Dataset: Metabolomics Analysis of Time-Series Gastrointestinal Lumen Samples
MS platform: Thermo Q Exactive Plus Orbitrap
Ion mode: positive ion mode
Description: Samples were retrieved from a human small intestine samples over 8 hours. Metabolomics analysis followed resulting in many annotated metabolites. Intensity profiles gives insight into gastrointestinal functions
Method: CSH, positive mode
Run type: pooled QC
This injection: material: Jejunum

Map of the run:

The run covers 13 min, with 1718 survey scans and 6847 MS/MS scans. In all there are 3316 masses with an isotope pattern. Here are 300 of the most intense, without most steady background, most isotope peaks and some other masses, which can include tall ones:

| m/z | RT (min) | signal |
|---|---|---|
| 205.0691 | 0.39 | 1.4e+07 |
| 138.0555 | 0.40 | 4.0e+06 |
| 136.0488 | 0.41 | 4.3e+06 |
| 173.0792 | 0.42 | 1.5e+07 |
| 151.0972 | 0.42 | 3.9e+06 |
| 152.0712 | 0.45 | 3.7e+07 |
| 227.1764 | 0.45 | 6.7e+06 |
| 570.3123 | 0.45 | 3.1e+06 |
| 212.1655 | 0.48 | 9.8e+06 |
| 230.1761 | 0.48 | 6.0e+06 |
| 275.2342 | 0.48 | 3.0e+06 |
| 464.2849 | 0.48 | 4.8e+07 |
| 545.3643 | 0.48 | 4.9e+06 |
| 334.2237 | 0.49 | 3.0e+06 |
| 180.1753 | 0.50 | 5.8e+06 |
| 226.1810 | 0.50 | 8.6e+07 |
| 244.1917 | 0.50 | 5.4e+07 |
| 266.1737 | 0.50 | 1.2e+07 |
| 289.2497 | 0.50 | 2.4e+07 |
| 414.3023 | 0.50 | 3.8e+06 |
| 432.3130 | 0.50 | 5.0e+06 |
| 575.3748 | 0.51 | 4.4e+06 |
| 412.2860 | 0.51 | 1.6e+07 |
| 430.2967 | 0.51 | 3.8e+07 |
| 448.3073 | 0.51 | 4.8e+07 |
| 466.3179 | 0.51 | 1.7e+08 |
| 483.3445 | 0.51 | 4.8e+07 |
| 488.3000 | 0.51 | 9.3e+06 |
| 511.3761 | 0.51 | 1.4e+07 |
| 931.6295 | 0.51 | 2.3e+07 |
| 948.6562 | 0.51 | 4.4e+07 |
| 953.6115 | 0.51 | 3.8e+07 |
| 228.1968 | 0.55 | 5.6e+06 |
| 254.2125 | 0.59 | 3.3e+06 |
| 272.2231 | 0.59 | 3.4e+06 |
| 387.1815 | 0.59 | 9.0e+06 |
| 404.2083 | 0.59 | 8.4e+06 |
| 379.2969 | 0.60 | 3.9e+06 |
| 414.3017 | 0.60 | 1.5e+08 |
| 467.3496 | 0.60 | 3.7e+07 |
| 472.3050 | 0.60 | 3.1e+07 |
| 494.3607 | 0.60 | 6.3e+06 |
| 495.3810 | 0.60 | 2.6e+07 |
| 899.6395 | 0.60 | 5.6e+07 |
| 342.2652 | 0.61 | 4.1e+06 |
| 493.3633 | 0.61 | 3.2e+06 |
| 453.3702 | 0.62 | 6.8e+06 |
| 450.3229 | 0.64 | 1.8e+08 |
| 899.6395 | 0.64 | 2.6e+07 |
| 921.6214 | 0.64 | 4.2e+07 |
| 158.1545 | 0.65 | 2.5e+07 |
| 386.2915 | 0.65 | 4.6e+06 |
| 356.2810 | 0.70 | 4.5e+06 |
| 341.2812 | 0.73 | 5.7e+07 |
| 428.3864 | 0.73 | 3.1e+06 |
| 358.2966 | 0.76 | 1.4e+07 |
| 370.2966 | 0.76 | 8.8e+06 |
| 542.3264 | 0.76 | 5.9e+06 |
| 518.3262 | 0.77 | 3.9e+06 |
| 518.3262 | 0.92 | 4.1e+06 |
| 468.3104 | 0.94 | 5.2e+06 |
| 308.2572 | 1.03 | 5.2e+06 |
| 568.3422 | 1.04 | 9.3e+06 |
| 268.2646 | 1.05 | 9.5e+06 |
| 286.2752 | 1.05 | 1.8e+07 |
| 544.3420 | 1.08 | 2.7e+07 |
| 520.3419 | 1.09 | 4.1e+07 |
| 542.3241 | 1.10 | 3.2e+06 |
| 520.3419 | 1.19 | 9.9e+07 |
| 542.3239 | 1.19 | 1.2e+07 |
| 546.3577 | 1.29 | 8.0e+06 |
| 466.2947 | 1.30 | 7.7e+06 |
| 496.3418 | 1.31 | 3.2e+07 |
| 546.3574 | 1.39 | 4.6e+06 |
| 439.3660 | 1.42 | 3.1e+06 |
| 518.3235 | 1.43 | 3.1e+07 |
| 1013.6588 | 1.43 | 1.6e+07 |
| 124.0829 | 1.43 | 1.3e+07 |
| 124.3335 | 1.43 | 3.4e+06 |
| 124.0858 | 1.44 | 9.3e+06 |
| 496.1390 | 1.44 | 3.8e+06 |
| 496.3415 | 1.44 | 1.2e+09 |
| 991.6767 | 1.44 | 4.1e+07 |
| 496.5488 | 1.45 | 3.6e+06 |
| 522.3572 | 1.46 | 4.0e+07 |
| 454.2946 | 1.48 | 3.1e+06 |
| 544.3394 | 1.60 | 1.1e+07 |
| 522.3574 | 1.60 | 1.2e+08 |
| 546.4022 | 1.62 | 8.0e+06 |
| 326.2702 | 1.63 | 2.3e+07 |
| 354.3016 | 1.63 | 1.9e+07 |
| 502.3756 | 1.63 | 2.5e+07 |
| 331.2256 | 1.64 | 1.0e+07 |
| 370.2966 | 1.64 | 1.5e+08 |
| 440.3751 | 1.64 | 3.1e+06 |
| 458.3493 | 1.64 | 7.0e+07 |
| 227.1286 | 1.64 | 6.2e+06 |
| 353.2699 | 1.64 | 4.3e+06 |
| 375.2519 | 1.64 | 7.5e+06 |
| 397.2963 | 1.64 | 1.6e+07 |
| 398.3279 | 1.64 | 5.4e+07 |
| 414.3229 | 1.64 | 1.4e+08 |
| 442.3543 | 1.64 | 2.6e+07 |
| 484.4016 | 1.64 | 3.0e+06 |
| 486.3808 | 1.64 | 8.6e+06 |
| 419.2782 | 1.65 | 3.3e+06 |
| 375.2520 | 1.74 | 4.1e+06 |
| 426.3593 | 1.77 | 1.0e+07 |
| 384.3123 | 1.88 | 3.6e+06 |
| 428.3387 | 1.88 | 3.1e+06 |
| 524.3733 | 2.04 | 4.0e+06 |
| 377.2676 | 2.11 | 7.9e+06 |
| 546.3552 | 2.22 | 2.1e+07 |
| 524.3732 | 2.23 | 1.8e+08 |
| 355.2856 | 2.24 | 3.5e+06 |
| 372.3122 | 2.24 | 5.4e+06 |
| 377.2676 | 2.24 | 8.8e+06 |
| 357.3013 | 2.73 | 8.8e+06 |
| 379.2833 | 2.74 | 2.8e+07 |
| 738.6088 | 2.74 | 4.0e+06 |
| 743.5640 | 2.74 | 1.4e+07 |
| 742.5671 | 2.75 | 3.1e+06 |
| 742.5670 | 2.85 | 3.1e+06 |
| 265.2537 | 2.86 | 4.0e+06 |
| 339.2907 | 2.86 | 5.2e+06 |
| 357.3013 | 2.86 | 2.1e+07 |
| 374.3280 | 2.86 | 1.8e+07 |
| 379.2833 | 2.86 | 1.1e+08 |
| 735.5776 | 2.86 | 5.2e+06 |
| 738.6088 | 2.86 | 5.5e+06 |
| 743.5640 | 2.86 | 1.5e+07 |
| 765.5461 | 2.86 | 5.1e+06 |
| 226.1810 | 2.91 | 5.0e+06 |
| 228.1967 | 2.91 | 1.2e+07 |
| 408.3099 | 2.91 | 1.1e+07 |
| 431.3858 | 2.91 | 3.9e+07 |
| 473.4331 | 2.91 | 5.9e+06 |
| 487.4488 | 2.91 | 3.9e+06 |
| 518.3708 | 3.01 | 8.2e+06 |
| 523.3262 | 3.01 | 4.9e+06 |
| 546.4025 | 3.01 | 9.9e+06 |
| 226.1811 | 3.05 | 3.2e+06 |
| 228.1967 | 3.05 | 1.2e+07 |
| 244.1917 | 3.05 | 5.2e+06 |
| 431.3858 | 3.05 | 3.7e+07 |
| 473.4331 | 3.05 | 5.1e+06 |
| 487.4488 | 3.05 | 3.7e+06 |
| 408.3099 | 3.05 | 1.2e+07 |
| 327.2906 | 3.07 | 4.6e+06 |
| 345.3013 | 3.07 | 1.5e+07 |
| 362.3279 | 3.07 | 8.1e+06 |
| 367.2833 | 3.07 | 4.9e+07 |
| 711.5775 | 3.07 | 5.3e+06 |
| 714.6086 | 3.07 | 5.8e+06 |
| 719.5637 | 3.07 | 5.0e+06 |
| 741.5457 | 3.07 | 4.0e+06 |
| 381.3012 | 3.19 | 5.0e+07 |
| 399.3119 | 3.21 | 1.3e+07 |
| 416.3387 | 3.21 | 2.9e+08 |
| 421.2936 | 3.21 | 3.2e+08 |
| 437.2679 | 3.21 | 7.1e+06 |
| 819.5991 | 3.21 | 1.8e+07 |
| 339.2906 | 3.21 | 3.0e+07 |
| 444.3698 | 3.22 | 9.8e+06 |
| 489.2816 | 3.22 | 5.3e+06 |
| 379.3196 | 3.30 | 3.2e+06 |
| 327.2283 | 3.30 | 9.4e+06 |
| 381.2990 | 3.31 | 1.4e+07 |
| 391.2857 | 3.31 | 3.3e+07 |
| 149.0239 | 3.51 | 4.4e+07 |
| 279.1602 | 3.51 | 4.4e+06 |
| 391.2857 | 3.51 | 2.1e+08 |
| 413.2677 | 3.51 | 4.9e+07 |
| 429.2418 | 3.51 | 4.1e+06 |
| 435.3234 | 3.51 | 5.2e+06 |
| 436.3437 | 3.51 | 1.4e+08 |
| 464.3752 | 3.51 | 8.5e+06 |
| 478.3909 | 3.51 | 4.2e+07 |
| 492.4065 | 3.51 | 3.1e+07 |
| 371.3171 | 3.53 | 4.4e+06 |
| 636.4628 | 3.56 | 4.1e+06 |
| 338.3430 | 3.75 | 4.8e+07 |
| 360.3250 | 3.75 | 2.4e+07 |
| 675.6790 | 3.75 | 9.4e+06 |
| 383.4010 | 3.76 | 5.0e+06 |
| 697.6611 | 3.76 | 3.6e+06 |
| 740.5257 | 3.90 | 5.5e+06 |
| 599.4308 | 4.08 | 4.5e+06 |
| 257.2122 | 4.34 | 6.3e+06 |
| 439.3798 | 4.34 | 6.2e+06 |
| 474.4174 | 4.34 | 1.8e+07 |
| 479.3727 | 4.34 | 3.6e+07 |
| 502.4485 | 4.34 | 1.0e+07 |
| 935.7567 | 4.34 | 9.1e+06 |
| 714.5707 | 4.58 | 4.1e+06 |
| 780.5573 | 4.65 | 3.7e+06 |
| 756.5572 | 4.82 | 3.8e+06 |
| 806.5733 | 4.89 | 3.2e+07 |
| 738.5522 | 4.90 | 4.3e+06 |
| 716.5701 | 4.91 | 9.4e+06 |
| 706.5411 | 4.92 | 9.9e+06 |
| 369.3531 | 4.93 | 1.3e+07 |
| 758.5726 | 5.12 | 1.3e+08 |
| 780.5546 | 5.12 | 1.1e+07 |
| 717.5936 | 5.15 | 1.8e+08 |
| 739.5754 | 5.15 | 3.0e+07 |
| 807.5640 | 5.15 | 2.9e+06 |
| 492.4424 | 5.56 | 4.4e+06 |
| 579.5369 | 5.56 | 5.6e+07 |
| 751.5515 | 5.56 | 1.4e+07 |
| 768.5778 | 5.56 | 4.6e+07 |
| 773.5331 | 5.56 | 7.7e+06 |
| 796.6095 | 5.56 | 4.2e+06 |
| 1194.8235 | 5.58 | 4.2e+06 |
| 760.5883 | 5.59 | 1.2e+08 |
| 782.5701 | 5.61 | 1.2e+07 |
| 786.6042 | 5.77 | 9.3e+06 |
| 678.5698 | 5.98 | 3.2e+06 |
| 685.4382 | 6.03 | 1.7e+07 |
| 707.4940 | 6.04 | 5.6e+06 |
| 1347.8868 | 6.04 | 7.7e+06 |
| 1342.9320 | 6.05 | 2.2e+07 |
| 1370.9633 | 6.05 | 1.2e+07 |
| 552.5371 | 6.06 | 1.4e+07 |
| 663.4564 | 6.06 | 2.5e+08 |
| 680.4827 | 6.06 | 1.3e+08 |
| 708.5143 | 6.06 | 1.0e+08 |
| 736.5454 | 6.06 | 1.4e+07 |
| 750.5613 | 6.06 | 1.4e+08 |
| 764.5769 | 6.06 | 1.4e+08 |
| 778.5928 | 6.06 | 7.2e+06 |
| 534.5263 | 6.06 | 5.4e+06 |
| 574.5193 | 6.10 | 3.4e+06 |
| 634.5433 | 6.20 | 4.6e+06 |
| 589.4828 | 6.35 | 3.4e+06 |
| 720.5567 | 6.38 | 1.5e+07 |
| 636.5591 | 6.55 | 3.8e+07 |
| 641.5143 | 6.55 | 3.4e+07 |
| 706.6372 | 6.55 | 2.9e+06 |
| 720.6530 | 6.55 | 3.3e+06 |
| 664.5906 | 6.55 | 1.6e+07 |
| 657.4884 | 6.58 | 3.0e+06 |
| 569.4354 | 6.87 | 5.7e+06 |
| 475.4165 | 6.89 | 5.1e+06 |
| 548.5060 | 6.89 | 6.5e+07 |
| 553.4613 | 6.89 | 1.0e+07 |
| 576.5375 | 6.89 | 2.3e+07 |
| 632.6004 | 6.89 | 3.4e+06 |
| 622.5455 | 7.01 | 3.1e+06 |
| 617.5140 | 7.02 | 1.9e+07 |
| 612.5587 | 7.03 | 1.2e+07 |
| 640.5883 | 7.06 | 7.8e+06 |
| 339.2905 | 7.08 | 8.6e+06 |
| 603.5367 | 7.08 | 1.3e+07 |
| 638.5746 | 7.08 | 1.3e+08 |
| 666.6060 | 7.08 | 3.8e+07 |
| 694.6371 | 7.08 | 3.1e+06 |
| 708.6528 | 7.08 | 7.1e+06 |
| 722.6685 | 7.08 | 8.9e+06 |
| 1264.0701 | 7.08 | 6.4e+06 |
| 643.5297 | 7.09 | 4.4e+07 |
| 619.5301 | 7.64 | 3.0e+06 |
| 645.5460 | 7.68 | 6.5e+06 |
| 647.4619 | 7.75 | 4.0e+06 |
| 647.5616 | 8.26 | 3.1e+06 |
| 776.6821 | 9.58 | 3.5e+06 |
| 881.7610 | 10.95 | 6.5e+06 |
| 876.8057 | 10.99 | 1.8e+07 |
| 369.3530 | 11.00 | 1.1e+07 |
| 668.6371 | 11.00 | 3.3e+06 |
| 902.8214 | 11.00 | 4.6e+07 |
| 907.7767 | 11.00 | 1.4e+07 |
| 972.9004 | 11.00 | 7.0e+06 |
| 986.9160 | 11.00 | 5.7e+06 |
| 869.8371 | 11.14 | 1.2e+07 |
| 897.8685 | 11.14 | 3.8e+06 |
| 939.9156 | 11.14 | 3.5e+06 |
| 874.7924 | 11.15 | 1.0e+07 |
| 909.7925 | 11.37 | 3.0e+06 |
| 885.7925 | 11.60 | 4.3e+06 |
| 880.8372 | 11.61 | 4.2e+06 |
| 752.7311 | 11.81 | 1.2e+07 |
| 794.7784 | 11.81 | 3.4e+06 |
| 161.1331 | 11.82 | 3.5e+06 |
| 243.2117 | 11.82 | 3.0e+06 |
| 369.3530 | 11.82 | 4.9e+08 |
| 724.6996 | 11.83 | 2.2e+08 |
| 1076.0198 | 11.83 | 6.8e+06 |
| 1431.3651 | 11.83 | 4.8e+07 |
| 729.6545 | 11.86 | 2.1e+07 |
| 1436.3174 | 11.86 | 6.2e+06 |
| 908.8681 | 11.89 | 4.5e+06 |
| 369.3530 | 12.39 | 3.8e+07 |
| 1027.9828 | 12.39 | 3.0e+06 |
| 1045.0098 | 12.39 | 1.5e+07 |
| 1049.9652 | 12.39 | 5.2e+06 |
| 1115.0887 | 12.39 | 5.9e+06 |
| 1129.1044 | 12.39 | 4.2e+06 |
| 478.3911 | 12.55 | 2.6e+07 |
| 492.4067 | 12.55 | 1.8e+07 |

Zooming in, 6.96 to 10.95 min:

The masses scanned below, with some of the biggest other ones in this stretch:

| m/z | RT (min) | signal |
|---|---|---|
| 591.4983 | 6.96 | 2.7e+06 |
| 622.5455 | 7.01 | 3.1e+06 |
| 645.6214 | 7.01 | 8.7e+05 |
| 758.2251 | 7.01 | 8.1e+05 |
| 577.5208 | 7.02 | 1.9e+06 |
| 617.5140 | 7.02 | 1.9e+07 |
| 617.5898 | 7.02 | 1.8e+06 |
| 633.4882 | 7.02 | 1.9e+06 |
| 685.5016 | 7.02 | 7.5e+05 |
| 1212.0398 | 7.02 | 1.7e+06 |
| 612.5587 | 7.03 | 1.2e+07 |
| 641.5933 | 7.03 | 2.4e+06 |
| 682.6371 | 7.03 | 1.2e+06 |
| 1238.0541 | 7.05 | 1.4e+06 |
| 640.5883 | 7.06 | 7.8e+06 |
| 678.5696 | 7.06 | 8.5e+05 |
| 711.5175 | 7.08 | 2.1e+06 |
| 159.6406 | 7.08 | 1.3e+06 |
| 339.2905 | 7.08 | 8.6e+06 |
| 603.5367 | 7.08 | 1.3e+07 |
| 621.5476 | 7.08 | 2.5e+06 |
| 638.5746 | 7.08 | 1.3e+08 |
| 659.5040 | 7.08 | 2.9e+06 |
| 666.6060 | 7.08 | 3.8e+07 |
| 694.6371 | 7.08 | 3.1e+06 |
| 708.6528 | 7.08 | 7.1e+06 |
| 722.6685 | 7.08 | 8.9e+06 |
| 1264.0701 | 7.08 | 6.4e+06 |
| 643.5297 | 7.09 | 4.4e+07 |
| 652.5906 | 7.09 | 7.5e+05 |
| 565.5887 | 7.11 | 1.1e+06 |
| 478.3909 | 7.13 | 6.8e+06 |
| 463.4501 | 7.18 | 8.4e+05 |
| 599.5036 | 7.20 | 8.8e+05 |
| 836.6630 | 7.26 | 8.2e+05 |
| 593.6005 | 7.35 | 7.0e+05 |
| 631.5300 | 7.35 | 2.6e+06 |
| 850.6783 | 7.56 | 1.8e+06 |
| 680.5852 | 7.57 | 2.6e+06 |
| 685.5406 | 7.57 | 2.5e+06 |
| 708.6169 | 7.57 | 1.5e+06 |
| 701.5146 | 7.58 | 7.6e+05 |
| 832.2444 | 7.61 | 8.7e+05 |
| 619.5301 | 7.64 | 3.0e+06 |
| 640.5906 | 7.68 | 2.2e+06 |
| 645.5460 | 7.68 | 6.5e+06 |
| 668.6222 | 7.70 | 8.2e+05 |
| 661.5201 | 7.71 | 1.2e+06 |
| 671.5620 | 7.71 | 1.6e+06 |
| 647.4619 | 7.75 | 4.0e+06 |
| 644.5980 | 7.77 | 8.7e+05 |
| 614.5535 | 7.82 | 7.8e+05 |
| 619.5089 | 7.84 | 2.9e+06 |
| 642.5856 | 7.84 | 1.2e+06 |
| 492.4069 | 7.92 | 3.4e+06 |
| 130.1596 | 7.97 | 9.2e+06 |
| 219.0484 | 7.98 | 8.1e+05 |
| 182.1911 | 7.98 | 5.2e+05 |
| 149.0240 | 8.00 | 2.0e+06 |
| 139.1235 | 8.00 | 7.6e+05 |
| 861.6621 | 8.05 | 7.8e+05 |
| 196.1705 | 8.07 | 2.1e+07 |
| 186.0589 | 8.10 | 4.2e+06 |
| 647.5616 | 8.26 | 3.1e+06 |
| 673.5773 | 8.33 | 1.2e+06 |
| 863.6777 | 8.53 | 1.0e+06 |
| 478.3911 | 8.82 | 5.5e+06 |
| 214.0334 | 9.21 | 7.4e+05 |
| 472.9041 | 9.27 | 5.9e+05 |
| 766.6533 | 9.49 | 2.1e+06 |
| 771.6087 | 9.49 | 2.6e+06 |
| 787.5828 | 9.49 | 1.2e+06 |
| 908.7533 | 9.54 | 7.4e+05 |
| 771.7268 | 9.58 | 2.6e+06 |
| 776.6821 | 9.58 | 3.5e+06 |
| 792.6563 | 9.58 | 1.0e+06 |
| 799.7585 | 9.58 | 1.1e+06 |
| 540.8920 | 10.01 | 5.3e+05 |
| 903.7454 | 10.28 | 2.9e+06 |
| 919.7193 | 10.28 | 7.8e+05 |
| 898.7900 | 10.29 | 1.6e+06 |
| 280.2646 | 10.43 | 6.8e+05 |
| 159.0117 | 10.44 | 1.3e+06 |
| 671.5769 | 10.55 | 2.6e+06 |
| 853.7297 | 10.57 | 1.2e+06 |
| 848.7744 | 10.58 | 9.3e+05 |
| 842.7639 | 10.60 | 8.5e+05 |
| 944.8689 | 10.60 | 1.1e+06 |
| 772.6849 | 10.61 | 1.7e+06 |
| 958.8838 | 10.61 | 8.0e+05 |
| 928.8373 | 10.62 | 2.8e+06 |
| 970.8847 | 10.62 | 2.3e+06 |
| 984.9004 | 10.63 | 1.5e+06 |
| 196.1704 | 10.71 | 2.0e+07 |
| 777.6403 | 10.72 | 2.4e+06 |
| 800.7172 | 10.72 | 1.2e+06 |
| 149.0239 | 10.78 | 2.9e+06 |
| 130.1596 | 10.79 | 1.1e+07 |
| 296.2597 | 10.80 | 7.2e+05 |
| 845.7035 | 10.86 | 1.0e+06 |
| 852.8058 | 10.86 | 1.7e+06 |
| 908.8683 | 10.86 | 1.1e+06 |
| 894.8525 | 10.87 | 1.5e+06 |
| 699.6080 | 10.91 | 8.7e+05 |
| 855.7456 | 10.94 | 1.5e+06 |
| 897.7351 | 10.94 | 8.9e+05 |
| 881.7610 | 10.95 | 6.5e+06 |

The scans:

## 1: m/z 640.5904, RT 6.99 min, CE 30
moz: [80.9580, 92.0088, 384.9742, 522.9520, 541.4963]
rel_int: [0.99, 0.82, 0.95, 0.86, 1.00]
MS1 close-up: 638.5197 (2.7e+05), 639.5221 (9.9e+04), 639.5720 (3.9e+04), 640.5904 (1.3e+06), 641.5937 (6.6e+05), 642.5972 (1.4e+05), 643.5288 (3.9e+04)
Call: Ion formula probably C39H78NO5+. Much of the strong signal is not assigned to this ion.

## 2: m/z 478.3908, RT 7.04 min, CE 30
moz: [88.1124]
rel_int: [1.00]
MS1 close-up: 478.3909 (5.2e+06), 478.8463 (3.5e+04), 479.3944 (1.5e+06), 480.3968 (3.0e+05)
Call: Ion formula probably C29H52NO4+.
Peak formulas, by exact mass:
  88.1124 C5H14N+

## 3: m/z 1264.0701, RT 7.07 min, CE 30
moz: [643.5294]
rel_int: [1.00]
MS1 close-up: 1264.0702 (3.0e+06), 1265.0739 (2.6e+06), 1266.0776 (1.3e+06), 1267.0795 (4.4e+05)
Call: Ion formula probably C78H144NaO10+. Another ion of the same compound would help confirm this. Much of the strong signal is not assigned to this ion.

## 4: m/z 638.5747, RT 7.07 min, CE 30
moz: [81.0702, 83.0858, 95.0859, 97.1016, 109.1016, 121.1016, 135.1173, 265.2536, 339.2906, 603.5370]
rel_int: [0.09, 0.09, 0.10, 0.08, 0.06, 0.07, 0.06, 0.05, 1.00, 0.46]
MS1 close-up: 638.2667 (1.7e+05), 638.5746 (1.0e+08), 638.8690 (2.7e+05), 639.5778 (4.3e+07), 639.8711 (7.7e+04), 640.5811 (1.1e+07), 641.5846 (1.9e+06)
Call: Lipid: DG 18:1_18:1 (C39H72O5, [M+NH4]+). Double-bond positions are not determined.
Peak formulas, by exact mass:
  81.0702 C6H9+
  83.0858 C6H11+
  95.0859 C7H11+
  97.1016 C7H13+
  109.1016 C8H13+
  121.1016 C9H13+
  135.1173 C10H15+
  265.2536 C18H33O+
  339.2906 C21H39O3+
  603.5370 C39H71O4+ loss of H2O + NH3

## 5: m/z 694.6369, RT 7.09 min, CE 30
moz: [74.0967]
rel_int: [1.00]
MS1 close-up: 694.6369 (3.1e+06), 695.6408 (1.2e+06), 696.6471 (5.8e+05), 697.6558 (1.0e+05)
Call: Ion formula probably C43H84NO5+. This scan alone may not settle the call.
Peak formulas, by exact mass:
  74.0967 C4H12N+

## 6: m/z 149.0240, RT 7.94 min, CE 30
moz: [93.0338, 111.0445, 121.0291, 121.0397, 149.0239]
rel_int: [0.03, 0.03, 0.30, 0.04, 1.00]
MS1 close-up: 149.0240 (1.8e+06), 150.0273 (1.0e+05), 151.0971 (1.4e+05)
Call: Ion formula C8H5O3+; adduct and structure open. Possibly formed in the source.
Peak formulas, by exact mass:
  93.0338 C6H5O+ loss of C2O2
  121.0291 C7H5O2+ loss of CO
  149.0239 C8H5O3+ precursor

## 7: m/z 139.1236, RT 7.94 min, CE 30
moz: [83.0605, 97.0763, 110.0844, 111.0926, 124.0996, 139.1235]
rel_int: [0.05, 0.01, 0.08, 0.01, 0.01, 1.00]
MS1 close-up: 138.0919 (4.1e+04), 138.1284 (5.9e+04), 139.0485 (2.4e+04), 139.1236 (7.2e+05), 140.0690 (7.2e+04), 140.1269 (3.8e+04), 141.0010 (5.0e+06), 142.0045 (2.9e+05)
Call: Likely formula C8H14N2 ([M+H]+, ion C8H15N2+).
Peak formulas, by exact mass:
  83.0605 C4H7N2+ loss of C4H8
  97.0763 C5H9N2+ loss of C3H6
  111.0926 C6H11N2+ loss of C2H4
  139.1235 C8H15N2+ precursor

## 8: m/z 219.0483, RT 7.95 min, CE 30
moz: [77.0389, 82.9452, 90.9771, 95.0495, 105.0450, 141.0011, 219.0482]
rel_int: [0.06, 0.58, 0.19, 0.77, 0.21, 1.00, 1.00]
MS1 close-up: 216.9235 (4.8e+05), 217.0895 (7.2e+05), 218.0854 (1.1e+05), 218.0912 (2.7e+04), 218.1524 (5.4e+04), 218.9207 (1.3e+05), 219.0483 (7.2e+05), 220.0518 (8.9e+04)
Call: C12H10O2S, seen as [M+H]+; assigned to Diphenylsulfone, O=S(=O)(c1ccccc1)c1ccccc1.
Peak formulas, by exact mass:
  77.0389 C6H5+ phenyl
  95.0495 C6H7O+
  141.0011 C6H5O2S+ loss of C6H6
  219.0482 C12H11O2S+ precursor
Structure candidates for C12H10O2S [M+H]+, most likely first:
  Diphenylsulfone, O=S(=O)(c1ccccc1)c1ccccc1 91%
  not listed 9%

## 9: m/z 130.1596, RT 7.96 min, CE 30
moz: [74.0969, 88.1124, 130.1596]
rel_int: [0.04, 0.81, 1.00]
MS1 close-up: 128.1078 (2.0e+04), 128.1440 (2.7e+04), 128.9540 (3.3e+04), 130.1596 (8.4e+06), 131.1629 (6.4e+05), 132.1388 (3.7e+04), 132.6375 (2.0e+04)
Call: Ion formula C8H20N+; adduct and structure open. Class: Organonitrogen compounds.
Peak formulas, by exact mass:
  74.0969 C4H12N+ loss of C4H8
  88.1124 C5H14N+ loss of C3H6
  130.1596 C8H20N+ precursor

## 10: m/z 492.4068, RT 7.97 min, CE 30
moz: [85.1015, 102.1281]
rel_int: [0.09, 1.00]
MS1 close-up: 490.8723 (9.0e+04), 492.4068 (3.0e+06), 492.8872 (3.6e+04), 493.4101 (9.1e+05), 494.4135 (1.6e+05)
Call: Ion formula probably C30H54NO4+.
Peak formulas, by exact mass:
  85.1015 C6H13+

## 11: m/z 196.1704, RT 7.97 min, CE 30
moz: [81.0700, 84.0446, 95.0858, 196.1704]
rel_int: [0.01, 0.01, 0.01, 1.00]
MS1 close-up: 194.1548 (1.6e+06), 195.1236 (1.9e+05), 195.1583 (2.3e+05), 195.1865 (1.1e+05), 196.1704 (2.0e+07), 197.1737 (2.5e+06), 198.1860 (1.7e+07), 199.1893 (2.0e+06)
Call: Ion formula C12H22NO+; adduct and structure open.
Peak formulas, by exact mass:
  81.0700 C6H9+
  84.0446 C4H6NO+
  95.0858 C7H11+
  196.1704 C12H22NO+ precursor

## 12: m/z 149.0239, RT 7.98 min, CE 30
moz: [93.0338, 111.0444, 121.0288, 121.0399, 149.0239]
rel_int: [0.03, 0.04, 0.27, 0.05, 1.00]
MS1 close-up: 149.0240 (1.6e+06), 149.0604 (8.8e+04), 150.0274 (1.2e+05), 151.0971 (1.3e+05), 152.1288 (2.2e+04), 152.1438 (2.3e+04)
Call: Ion formula C8H5O3+; adduct and structure open. Possibly formed in the source.
Peak formulas, by exact mass:
  93.0338 C6H5O+ loss of C2O2
  121.0288 C7H5O2+ loss of CO
  149.0239 C8H5O3+ precursor

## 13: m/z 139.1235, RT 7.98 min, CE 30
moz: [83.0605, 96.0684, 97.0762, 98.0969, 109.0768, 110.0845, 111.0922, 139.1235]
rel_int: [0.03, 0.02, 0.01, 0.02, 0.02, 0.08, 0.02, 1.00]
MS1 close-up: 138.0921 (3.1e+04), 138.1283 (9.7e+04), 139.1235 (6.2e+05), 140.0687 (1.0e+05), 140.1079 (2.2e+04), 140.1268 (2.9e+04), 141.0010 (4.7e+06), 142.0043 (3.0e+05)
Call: Ion formula C8H15N2+; adduct and structure open.
Peak formulas, by exact mass:
  83.0605 C4H7N2+ loss of C4H8
  97.0762 C5H9N2+ loss of C3H6
  98.0969 C6H12N+ loss of C2H3N
  109.0768 C6H9N2+ loss of C2H6
  111.0922 C6H11N2+ loss of C2H4
  139.1235 C8H15N2+ precursor
Structure candidates, most likely first:
  C4mim, CCCCn1cc[n+](C)c1 as [M]+ 20%
  5-butan-2-yl-2-methyl-1H-imidazole, CCC(C)c1cnc(C)[nH]1 as [M+H]+ 9%
  5-butan-2-yl-1-methylimidazole, CCC(C)c1cncn1C as [M+H]+ 5%
  not listed 66%

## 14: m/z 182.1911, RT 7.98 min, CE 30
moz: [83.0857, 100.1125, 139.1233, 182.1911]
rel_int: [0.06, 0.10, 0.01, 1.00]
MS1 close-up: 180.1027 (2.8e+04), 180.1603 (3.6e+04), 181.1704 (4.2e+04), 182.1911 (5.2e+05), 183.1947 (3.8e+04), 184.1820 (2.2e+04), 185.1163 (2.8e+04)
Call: Ion formula C12H24N+; adduct and structure open.
Peak formulas, by exact mass:
  83.0857 C6H11+ loss of C6H13N
  100.1125 C6H14N+ loss of C6H10
  182.1911 C12H24N+ precursor

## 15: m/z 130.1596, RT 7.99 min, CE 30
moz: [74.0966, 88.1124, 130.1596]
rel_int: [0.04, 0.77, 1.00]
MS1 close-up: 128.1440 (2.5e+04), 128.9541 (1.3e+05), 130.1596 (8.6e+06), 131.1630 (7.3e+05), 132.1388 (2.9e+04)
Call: Ion formula C8H20N+; adduct and structure open.
Peak formulas, by exact mass:
  74.0966 C4H12N+ loss of C4H8
  88.1124 C5H14N+ loss of C3H6
  130.1596 C8H20N+ precursor

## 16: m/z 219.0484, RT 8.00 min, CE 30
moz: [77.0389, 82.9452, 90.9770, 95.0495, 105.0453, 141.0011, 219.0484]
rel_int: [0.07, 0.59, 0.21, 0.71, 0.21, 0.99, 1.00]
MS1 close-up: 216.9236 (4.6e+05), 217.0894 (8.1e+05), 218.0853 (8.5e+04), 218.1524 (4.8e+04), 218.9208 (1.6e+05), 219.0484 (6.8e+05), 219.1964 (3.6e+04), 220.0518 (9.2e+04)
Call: C12H10O2S, seen as [M+H]+; assigned to Diphenylsulfone, O=S(=O)(c1ccccc1)c1ccccc1. Class: Benzene and substituted derivatives.
Peak formulas, by exact mass:
  77.0389 C6H5+ phenyl
  95.0495 C6H7O+
  141.0011 C6H5O2S+ loss of C6H6
  219.0484 C12H11O2S+ precursor
Structure candidates for C12H10O2S [M+H]+, most likely first:
  Diphenylsulfone, O=S(=O)(c1ccccc1)c1ccccc1 91%
  not listed 9%

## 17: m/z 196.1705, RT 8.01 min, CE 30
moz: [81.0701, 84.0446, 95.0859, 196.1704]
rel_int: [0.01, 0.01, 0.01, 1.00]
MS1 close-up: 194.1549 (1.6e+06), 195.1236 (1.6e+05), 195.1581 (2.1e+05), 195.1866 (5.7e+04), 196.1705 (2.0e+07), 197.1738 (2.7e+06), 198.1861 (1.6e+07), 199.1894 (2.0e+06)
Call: Ion formula C12H22NO+; adduct and structure open.
Peak formulas, by exact mass:
  81.0701 C6H9+
  84.0446 C4H6NO+
  95.0859 C7H11+
  196.1704 C12H22NO+ precursor

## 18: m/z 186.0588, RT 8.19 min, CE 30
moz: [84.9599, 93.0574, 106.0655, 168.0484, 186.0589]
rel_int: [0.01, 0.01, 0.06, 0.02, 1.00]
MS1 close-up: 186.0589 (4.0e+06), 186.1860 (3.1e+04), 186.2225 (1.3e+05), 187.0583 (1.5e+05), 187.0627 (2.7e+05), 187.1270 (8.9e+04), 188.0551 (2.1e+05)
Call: Ion formula probably C8H12NO2S+. This spectrum alone may not be enough to confirm it.
Peak formulas, by exact mass:
  93.0574 C6H7N+•
  106.0655 C7H8N+ loss of CH4O2S
  168.0484 C8H10NOS+ loss of H2O
  186.0589 C8H12NO2S+ precursor

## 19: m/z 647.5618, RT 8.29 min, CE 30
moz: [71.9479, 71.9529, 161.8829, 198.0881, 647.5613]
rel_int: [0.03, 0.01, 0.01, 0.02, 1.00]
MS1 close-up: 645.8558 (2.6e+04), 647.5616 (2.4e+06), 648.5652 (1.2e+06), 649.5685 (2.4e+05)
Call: Reads as inorganic or metal-containing ion.

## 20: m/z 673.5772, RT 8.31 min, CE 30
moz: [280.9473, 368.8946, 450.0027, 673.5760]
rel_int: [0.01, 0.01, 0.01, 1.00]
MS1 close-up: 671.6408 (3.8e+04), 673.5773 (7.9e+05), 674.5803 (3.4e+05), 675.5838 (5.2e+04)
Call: Ion formula probably C41H78NaO5+. This scan alone may not settle the call.

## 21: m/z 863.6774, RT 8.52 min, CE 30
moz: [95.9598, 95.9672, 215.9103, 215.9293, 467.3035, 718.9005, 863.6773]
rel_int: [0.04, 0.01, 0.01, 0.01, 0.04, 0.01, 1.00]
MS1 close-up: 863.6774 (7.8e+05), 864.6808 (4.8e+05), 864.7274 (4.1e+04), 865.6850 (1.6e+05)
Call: Ion formula probably C53H92NaO7+. Another ion of the same compound would help confirm this.

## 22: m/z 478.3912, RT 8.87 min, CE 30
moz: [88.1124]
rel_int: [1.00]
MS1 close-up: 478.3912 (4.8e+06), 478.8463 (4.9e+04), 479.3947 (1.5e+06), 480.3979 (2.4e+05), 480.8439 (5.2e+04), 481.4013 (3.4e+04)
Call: Ion formula probably C29H52NO4+.
Peak formulas, by exact mass:
  88.1124 C5H14N+

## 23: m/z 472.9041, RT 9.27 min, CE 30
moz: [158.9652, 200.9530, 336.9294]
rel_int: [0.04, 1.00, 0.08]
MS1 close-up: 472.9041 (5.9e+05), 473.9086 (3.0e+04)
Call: Reads as inorganic or metal-containing ion.

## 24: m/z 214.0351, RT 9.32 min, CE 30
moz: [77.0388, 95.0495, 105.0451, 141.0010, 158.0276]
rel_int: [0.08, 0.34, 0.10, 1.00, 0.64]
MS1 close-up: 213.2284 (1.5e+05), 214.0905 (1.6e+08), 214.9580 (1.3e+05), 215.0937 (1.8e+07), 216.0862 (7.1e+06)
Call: Not annotated. The spectrum may be mixed.

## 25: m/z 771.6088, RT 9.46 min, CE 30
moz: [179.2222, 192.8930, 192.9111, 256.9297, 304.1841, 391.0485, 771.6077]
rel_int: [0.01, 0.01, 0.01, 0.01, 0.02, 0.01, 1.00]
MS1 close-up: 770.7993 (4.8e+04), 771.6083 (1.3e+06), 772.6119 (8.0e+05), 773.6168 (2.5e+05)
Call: Ion formula probably C53H80NaO2+. Another ion of the same compound would help confirm this.

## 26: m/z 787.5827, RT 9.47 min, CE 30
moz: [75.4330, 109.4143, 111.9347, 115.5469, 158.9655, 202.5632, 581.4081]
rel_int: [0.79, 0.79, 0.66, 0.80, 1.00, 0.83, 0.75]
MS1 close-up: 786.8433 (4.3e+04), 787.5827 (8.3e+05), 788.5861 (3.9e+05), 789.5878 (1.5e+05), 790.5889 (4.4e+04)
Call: Comes out with scan 25, and the two masses fit one molecule, C53H80O2, as [M+Na]+ there and [M+K]+ here. That would make the ion C53H80KO2+.

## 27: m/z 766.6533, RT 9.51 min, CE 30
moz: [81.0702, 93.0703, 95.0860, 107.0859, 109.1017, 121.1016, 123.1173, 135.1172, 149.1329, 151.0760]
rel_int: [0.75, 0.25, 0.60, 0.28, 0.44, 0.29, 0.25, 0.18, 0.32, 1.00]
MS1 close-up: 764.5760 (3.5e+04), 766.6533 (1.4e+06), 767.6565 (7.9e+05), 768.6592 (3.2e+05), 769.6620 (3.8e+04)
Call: Comes out with scan 25, and together they fit one molecule, C53H80O2, as [M+Na]+ there and [M+NH4]+ here. Tentatively Plastoquinone, CC(C)=CCCC(C)=CCCC(C)=CCCC(C)=CCCC(C)=CCCC(C)=CCCC(C)=CCCC(C)=CCCC(C)=CCC1=CC(=O)C(C)=C(C)C1=O (C53H80O2, [M+NH4]+). Class: Prenol lipids.
Peak formulas, by exact mass:
  81.0702 C6H9+
  93.0703 C7H9+
  95.0860 C7H11+
  107.0859 C8H11+
  109.1017 C8H13+
  121.1016 C9H13+
  123.1173 C9H15+
  135.1172 C10H15+
  149.1329 C11H17+
  151.0760 C9H11O2+
Structure candidates for C53H80O2 [M+NH4]+, most likely first:
  Plastoquinone, CC(C)=CCCC(C)=CCCC(C)=CCCC(C)=CCCC(C)=CCCC(C)=CCCC(C)=CCCC(C)=CCCC(C)=CCC1=CC(=O)C(C)=C(C)C1=O 67%
  not listed 33%

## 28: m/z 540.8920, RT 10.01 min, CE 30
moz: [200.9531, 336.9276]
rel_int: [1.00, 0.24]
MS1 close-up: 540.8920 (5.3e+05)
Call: Reads as inorganic or metal-containing ion.

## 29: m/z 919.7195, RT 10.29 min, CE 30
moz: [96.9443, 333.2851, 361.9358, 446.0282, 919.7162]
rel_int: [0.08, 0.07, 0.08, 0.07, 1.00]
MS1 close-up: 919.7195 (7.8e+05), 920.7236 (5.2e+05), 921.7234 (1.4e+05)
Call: Ion formula C57H100KO6+; adduct and structure open. Another ion of the same compound would help confirm this.

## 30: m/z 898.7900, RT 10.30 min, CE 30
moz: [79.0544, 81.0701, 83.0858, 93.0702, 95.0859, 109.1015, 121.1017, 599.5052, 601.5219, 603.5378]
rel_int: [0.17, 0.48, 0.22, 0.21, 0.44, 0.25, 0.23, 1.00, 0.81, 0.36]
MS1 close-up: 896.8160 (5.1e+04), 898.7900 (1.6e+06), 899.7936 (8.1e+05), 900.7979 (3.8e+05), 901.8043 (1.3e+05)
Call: Comes out with scan 29, and together they fit one molecule, C57H100O6, as [M+K]+ there and [M+NH4]+ here. [M+NH4]+ of TG 54:5, C57H100O6 (rule-based lipid annotation).
Peak formulas, by exact mass:
  79.0544 C6H7+
  81.0701 C6H9+
  83.0858 C6H11+
  93.0702 C7H9+
  95.0859 C7H11+
  109.1015 C8H13+
  121.1017 C9H13+
  599.5052 C39H67O4+
  601.5219 C39H69O4+
  603.5378 C39H71O4+

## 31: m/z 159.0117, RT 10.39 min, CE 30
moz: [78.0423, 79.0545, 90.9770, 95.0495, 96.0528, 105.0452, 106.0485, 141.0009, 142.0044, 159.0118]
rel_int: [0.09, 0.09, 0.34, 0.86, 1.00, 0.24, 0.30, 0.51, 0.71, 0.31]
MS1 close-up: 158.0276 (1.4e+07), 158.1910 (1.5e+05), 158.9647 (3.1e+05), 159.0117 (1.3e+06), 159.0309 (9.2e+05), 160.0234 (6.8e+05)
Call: Ion formula C6H7O3S+; adduct and structure open. Much of the strong signal is not assigned to this ion. The spectrum may be mixed.

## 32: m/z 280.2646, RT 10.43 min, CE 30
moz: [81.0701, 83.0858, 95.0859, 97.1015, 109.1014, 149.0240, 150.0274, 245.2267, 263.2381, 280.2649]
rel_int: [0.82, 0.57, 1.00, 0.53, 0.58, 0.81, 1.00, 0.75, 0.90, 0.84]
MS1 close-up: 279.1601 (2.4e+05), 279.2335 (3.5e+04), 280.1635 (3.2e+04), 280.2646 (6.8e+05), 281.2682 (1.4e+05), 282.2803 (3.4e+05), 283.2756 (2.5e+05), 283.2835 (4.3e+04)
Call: Ion formula C18H34NO+; adduct and structure open.
Peak formulas, by exact mass:
  81.0701 C6H9+
  83.0858 C6H11+
  95.0859 C7H11+
  97.1015 C7H13+
  109.1014 C8H13+
  245.2267 C18H29+ loss of H2O + NH3
  263.2381 C18H31O+ loss of NH3
  280.2649 C18H34NO+ precursor

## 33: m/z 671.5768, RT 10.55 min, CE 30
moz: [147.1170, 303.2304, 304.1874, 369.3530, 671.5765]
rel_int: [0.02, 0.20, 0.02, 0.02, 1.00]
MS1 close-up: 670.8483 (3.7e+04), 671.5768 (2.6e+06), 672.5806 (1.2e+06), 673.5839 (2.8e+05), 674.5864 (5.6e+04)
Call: Tentatively the lipid CE 18:2 (C45H76O2, [M+Na]+).
Peak formulas, by exact mass:
  147.1170 C11H15+
  303.2304 C18H32NaO2+
  369.3530 C27H45+
  671.5765 C45H76NaO2+ precursor

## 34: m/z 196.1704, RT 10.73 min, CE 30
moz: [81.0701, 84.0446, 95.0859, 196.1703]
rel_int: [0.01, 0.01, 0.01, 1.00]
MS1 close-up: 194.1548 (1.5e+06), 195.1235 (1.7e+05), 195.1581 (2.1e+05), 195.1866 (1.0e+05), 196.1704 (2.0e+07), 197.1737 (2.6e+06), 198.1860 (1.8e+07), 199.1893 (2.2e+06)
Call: Ion formula C12H22NO+; adduct and structure open.
Peak formulas, by exact mass:
  81.0701 C6H9+
  84.0446 C4H6NO+
  95.0859 C7H11+
  196.1703 C12H22NO+ precursor

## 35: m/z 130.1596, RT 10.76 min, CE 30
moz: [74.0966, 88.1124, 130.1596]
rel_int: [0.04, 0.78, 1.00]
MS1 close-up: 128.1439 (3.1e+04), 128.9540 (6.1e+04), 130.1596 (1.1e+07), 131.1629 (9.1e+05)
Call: Ion formula C8H20N+; adduct and structure open. Class: Organonitrogen compounds.
Peak formulas, by exact mass:
  74.0966 C4H12N+ loss of C4H8
  88.1124 C5H14N+ loss of C3H6
  130.1596 C8H20N+ precursor

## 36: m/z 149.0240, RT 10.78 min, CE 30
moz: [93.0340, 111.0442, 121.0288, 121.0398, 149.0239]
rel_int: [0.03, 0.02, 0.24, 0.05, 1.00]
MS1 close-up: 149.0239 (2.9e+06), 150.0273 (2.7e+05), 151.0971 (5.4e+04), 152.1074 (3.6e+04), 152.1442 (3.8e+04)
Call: Ion formula C8H5O3+; adduct and structure open. Possibly formed in the source.
Peak formulas, by exact mass:
  93.0340 C6H5O+ loss of C2O2
  121.0288 C7H5O2+ loss of CO
  149.0239 C8H5O3+ precursor

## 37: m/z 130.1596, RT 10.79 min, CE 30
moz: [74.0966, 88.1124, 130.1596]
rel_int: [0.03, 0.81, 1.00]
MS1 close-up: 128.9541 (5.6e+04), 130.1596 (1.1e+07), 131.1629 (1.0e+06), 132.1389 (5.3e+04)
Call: Ion formula C8H20N+; adduct and structure open. Class: Organonitrogen compounds.
Peak formulas, by exact mass:
  74.0966 C4H12N+ loss of C4H8
  88.1124 C5H14N+ loss of C3H6
  130.1596 C8H20N+ precursor

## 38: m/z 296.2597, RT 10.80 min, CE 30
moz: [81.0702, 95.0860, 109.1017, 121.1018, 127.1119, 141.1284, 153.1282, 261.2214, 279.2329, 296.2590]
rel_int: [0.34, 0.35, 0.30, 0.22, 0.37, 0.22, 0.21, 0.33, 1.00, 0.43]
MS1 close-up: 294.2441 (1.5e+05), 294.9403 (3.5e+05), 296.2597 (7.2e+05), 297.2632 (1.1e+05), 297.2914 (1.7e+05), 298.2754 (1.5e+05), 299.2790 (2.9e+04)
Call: Ion formula C18H34NO2+; adduct and structure open.
Peak formulas, by exact mass:
  81.0702 C6H9+
  95.0860 C7H11+
  109.1017 C8H13+
  121.1018 C9H13+
  127.1119 C8H15O+
  141.1284 C9H17O+
  153.1282 C10H17O+
  261.2214 C18H29O+ loss of H2O + NH3
  279.2329 C18H31O2+ loss of NH3
  296.2590 C18H34NO2+ precursor

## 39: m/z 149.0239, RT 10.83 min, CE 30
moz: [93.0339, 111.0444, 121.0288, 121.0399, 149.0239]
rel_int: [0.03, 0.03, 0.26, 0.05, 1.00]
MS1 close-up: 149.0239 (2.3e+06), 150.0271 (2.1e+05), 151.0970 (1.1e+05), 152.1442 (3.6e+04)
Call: Ion formula C8H5O3+; adduct and structure open. Possibly formed in the source.
Peak formulas, by exact mass:
  93.0339 C6H5O+ loss of C2O2
  121.0288 C7H5O2+ loss of CO
  149.0239 C8H5O3+ precursor

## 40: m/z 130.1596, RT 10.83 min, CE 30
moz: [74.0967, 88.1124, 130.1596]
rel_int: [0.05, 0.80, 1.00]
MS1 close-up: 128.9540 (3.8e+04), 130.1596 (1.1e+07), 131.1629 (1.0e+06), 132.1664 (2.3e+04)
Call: Ion formula C8H20N+; adduct and structure open.
Peak formulas, by exact mass:
  74.0967 C4H12N+ loss of C4H8
  88.1124 C5H14N+ loss of C3H6
  130.1596 C8H20N+ precursor

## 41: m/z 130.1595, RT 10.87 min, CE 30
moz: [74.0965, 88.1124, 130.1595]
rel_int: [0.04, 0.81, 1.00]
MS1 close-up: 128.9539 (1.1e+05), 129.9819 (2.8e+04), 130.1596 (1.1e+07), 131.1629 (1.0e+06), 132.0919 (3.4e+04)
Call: Ion formula C8H20N+; adduct and structure open. Class: Organonitrogen compounds.
Peak formulas, by exact mass:
  74.0965 C4H12N+ loss of C4H8
  88.1124 C5H14N+ loss of C3H6
  130.1595 C8H20N+ precursor

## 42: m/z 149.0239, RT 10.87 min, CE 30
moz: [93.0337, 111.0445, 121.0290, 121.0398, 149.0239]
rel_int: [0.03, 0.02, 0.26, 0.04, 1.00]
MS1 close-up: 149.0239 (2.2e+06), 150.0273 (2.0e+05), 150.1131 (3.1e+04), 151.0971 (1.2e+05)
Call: Ion formula C8H5O3+; adduct and structure open. Possibly formed in the source.
Peak formulas, by exact mass:
  93.0337 C6H5O+ loss of C2O2
  121.0290 C7H5O2+ loss of CO
  149.0239 C8H5O3+ precursor

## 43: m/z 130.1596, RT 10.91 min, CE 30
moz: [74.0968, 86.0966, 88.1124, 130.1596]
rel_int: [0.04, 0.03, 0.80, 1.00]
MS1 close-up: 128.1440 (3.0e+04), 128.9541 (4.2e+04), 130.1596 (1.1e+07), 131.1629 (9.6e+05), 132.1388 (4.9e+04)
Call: Ion formula C8H20N+; adduct and structure open. Class: Organonitrogen compounds.
Peak formulas, by exact mass:
  74.0968 C4H12N+ loss of C4H8
  86.0966 C5H12N+ loss of C3H8
  88.1124 C5H14N+ loss of C3H6
  130.1596 C8H20N+ precursor

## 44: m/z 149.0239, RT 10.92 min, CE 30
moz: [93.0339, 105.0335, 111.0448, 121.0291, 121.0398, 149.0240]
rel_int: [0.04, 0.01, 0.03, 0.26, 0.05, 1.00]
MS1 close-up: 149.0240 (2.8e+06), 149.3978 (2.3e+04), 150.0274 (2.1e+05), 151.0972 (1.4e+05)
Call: Ion formula C8H5O3+; adduct and structure open. Possibly formed in the source.
Peak formulas, by exact mass:
  93.0339 C6H5O+ loss of C2O2
  105.0335 C7H5O+ loss of CO2
  121.0291 C7H5O2+ loss of CO
  149.0240 C8H5O3+ precursor

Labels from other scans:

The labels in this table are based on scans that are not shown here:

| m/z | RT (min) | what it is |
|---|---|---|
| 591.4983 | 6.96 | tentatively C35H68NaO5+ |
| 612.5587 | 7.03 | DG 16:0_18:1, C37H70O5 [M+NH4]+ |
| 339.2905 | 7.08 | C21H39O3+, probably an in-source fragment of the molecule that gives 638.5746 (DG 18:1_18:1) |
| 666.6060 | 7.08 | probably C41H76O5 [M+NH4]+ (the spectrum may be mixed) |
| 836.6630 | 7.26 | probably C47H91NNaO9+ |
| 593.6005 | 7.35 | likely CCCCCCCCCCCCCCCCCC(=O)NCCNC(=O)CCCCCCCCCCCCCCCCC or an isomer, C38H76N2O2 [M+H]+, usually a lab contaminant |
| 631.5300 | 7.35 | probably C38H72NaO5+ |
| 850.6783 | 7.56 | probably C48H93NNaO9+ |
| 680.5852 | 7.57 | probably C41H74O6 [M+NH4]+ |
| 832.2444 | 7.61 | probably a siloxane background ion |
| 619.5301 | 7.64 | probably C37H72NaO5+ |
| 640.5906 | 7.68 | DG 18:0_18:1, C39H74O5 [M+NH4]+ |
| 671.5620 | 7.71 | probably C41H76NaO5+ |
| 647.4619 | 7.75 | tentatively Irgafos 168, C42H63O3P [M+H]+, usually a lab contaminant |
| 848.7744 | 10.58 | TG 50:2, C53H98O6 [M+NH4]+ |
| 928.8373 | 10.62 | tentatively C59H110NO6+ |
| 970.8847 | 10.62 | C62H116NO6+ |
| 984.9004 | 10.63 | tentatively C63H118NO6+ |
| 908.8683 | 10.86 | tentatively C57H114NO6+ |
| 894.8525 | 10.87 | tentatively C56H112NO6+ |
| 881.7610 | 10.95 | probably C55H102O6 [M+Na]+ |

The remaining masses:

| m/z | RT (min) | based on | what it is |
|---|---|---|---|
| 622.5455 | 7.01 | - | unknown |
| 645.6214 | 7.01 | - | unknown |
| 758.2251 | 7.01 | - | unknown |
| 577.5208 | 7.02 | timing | probably [M+H-H2O]+ of the molecule that gives 612.5587 (DG 16:0_18:1) |
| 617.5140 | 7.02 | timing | probably [M+Na]+ of the molecule that gives 612.5587 (DG 16:0_18:1) |
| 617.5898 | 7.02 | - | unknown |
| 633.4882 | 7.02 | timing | probably [M+K]+ of the molecule that gives 612.5587 (DG 16:0_18:1) |
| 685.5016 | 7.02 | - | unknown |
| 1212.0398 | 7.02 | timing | probably [2M+Na]+ of the molecule that gives 612.5587 (DG 16:0_18:1) |
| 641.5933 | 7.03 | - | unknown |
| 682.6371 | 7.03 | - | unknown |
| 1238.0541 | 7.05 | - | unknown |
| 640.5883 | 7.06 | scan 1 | tentatively C39H78NO5+ (the spectrum may be mixed) |
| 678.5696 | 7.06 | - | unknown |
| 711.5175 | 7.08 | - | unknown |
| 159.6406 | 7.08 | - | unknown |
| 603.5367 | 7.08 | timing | probably [M+H-H2O]+ of the molecule that gives 638.5746 (DG 18:1_18:1) |
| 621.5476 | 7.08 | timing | probably [M+H]+ of the molecule that gives 638.5746 (DG 18:1_18:1) |
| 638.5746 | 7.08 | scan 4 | DG 18:1_18:1, C39H72O5 [M+NH4]+ |
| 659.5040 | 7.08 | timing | probably [M+K]+ of the molecule that gives 638.5746 (DG 18:1_18:1) |
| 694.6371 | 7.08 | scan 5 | tentatively C43H84NO5+ |
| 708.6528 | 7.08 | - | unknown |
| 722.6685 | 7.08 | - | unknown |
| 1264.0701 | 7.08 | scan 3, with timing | probably [2M+Na]+ of the molecule that gives 638.5746 (DG 18:1_18:1) |
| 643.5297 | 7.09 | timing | probably [M+Na]+ of the molecule that gives 638.5746 (DG 18:1_18:1) |
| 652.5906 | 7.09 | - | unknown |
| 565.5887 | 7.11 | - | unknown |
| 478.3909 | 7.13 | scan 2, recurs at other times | tentatively C29H52NO4+ (perhaps background, or a peak's tail) |
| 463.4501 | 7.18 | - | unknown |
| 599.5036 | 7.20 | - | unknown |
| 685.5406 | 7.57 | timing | probably [M+Na]+ of the molecule that gives 680.5852 (C41H74O6) |
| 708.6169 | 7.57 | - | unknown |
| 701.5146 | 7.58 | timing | probably [M+K]+ of the molecule that gives 680.5852 (C41H74O6) |
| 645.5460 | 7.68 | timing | probably [M+Na]+ of the molecule that gives 640.5906 (DG 18:0_18:1) |
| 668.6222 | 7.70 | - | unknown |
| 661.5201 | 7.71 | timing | probably [M+K]+ of the molecule that gives 640.5906 (DG 18:0_18:1) |
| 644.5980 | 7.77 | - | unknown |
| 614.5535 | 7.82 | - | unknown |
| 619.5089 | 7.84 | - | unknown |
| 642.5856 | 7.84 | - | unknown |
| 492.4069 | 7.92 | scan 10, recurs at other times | tentatively C30H54NO4+ (perhaps background, or a peak's tail) |
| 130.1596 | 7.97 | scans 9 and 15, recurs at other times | C8H20N+ (perhaps background, or a peak's tail) |
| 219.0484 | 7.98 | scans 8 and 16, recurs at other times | Diphenylsulfone, C12H10O2S [M+H]+, usually a lab contaminant (perhaps background, or a peak's tail) |
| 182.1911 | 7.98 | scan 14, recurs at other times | C12H24N+ (perhaps background, or a peak's tail) |
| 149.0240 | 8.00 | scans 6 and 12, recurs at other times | C8H5O3+ (perhaps background, or a peak's tail) |
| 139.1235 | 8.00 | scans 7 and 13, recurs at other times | probably C8H14N2 [M+H]+ (perhaps background, or a peak's tail) |
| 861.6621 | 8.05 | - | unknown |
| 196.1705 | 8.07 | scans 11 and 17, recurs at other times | C12H22NO+ (perhaps background, or a peak's tail) |
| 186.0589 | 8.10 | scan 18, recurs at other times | tentatively C8H12NO2S+ (perhaps background, or a peak's tail) |
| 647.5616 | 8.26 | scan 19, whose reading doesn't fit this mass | unknown |
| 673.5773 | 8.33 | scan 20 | tentatively C41H78NaO5+ |
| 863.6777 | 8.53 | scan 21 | tentatively C53H92NaO7+ |
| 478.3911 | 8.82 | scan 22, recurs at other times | tentatively C29H52NO4+ (perhaps background, or a peak's tail) |
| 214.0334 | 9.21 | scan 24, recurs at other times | unknown (perhaps background, or a peak's tail) |
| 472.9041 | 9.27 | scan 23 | probably an inorganic or metal-containing ion |
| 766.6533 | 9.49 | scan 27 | tentatively Plastoquinone, C53H80O2 [M+NH4]+ |
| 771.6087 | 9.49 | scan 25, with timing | probably [M+Na]+ of the molecule that gives 766.6533 (tentatively Plastoquinone) |
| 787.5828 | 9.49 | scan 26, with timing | probably [M+K]+ of the molecule that gives 766.6533 (tentatively Plastoquinone) |
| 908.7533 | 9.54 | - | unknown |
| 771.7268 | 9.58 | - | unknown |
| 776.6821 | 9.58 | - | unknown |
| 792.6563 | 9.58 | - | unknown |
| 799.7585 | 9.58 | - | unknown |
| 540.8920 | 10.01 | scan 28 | probably an inorganic or metal-containing ion |
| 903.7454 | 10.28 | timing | probably [M+Na]+ of the molecule that gives 898.7900 (TG 54:5) |
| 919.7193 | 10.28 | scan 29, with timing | probably [M+K]+ of the molecule that gives 898.7900 (TG 54:5) |
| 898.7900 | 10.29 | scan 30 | TG 54:5, C57H100O6 [M+NH4]+ |
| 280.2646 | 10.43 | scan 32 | C18H34NO+ |
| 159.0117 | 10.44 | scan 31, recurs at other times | probably C6H7O3S+ (the spectrum may be mixed) (perhaps background, or a peak's tail) |
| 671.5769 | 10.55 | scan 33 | tentatively CE 18:2, C45H76O2 [M+Na]+ |
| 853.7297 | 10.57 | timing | probably [M+Na]+ of the molecule that gives 848.7744 (TG 50:2) |
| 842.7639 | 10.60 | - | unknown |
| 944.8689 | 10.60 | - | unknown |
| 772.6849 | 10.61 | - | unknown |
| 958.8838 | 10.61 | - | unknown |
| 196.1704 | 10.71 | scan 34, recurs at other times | C12H22NO+ (perhaps background, or a peak's tail) |
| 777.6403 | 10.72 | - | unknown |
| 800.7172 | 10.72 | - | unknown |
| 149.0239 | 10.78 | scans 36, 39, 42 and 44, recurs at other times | C8H5O3+ (perhaps background, or a peak's tail) |
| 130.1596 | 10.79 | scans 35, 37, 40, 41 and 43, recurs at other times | C8H20N+ (perhaps background, or a peak's tail) |
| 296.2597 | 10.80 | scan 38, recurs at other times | C18H34NO2+ (perhaps background, or a peak's tail) |
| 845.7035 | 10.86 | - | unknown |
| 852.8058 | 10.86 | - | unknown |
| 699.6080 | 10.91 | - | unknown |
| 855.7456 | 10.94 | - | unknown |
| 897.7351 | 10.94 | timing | probably [M+K]+ of the molecule that gives 881.7610 (C55H102O6) |

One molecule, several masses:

- At 7.03 min, 5 masses probably come from one molecule, DG 16:0_18:1 (C37H70O5): 612.5587 [M+NH4]+, 617.5140 [M+Na]+, 633.4882 [M+K]+, 577.5208 [M+H-H2O]+ and 1212.0398 [2M+Na]+.
- At 7.08 min, 7 masses probably come from one molecule, DG 18:1_18:1 (C39H72O5): 638.5746 [M+NH4]+, 621.5476 [M+H]+, 643.5297 [M+Na]+, 659.5040 [M+K]+, 603.5367 [M+H-H2O]+, 1264.0701 [2M+Na]+ and 339.2905 fragment.
- At 7.57 min, 3 masses probably come from one molecule, C41H74O6: 680.5852 [M+NH4]+, 685.5406 [M+Na]+ and 701.5146 [M+K]+.
- At 7.68 min, 3 masses probably come from one molecule, DG 18:0_18:1 (C39H74O5): 640.5906 [M+NH4]+, 645.5460 [M+Na]+ and 661.5201 [M+K]+.
- At 9.49 min, 3 masses probably come from one molecule, tentatively Plastoquinone (C53H80O2): 766.6533 [M+NH4]+, 771.6087 [M+Na]+ and 787.5828 [M+K]+.
- At 10.29 min, 3 masses probably come from one molecule, TG 54:5 (C57H100O6): 898.7900 [M+NH4]+, 903.7454 [M+Na]+ and 919.7193 [M+K]+.
- At 10.58 min, 2 masses probably come from one molecule, TG 50:2 (C53H98O6): 848.7744 [M+NH4]+ and 853.7297 [M+Na]+.
- At 10.95 min, 2 masses probably come from one molecule, C55H102O6: 881.7610 [M+Na]+ and 897.7351 [M+K]+.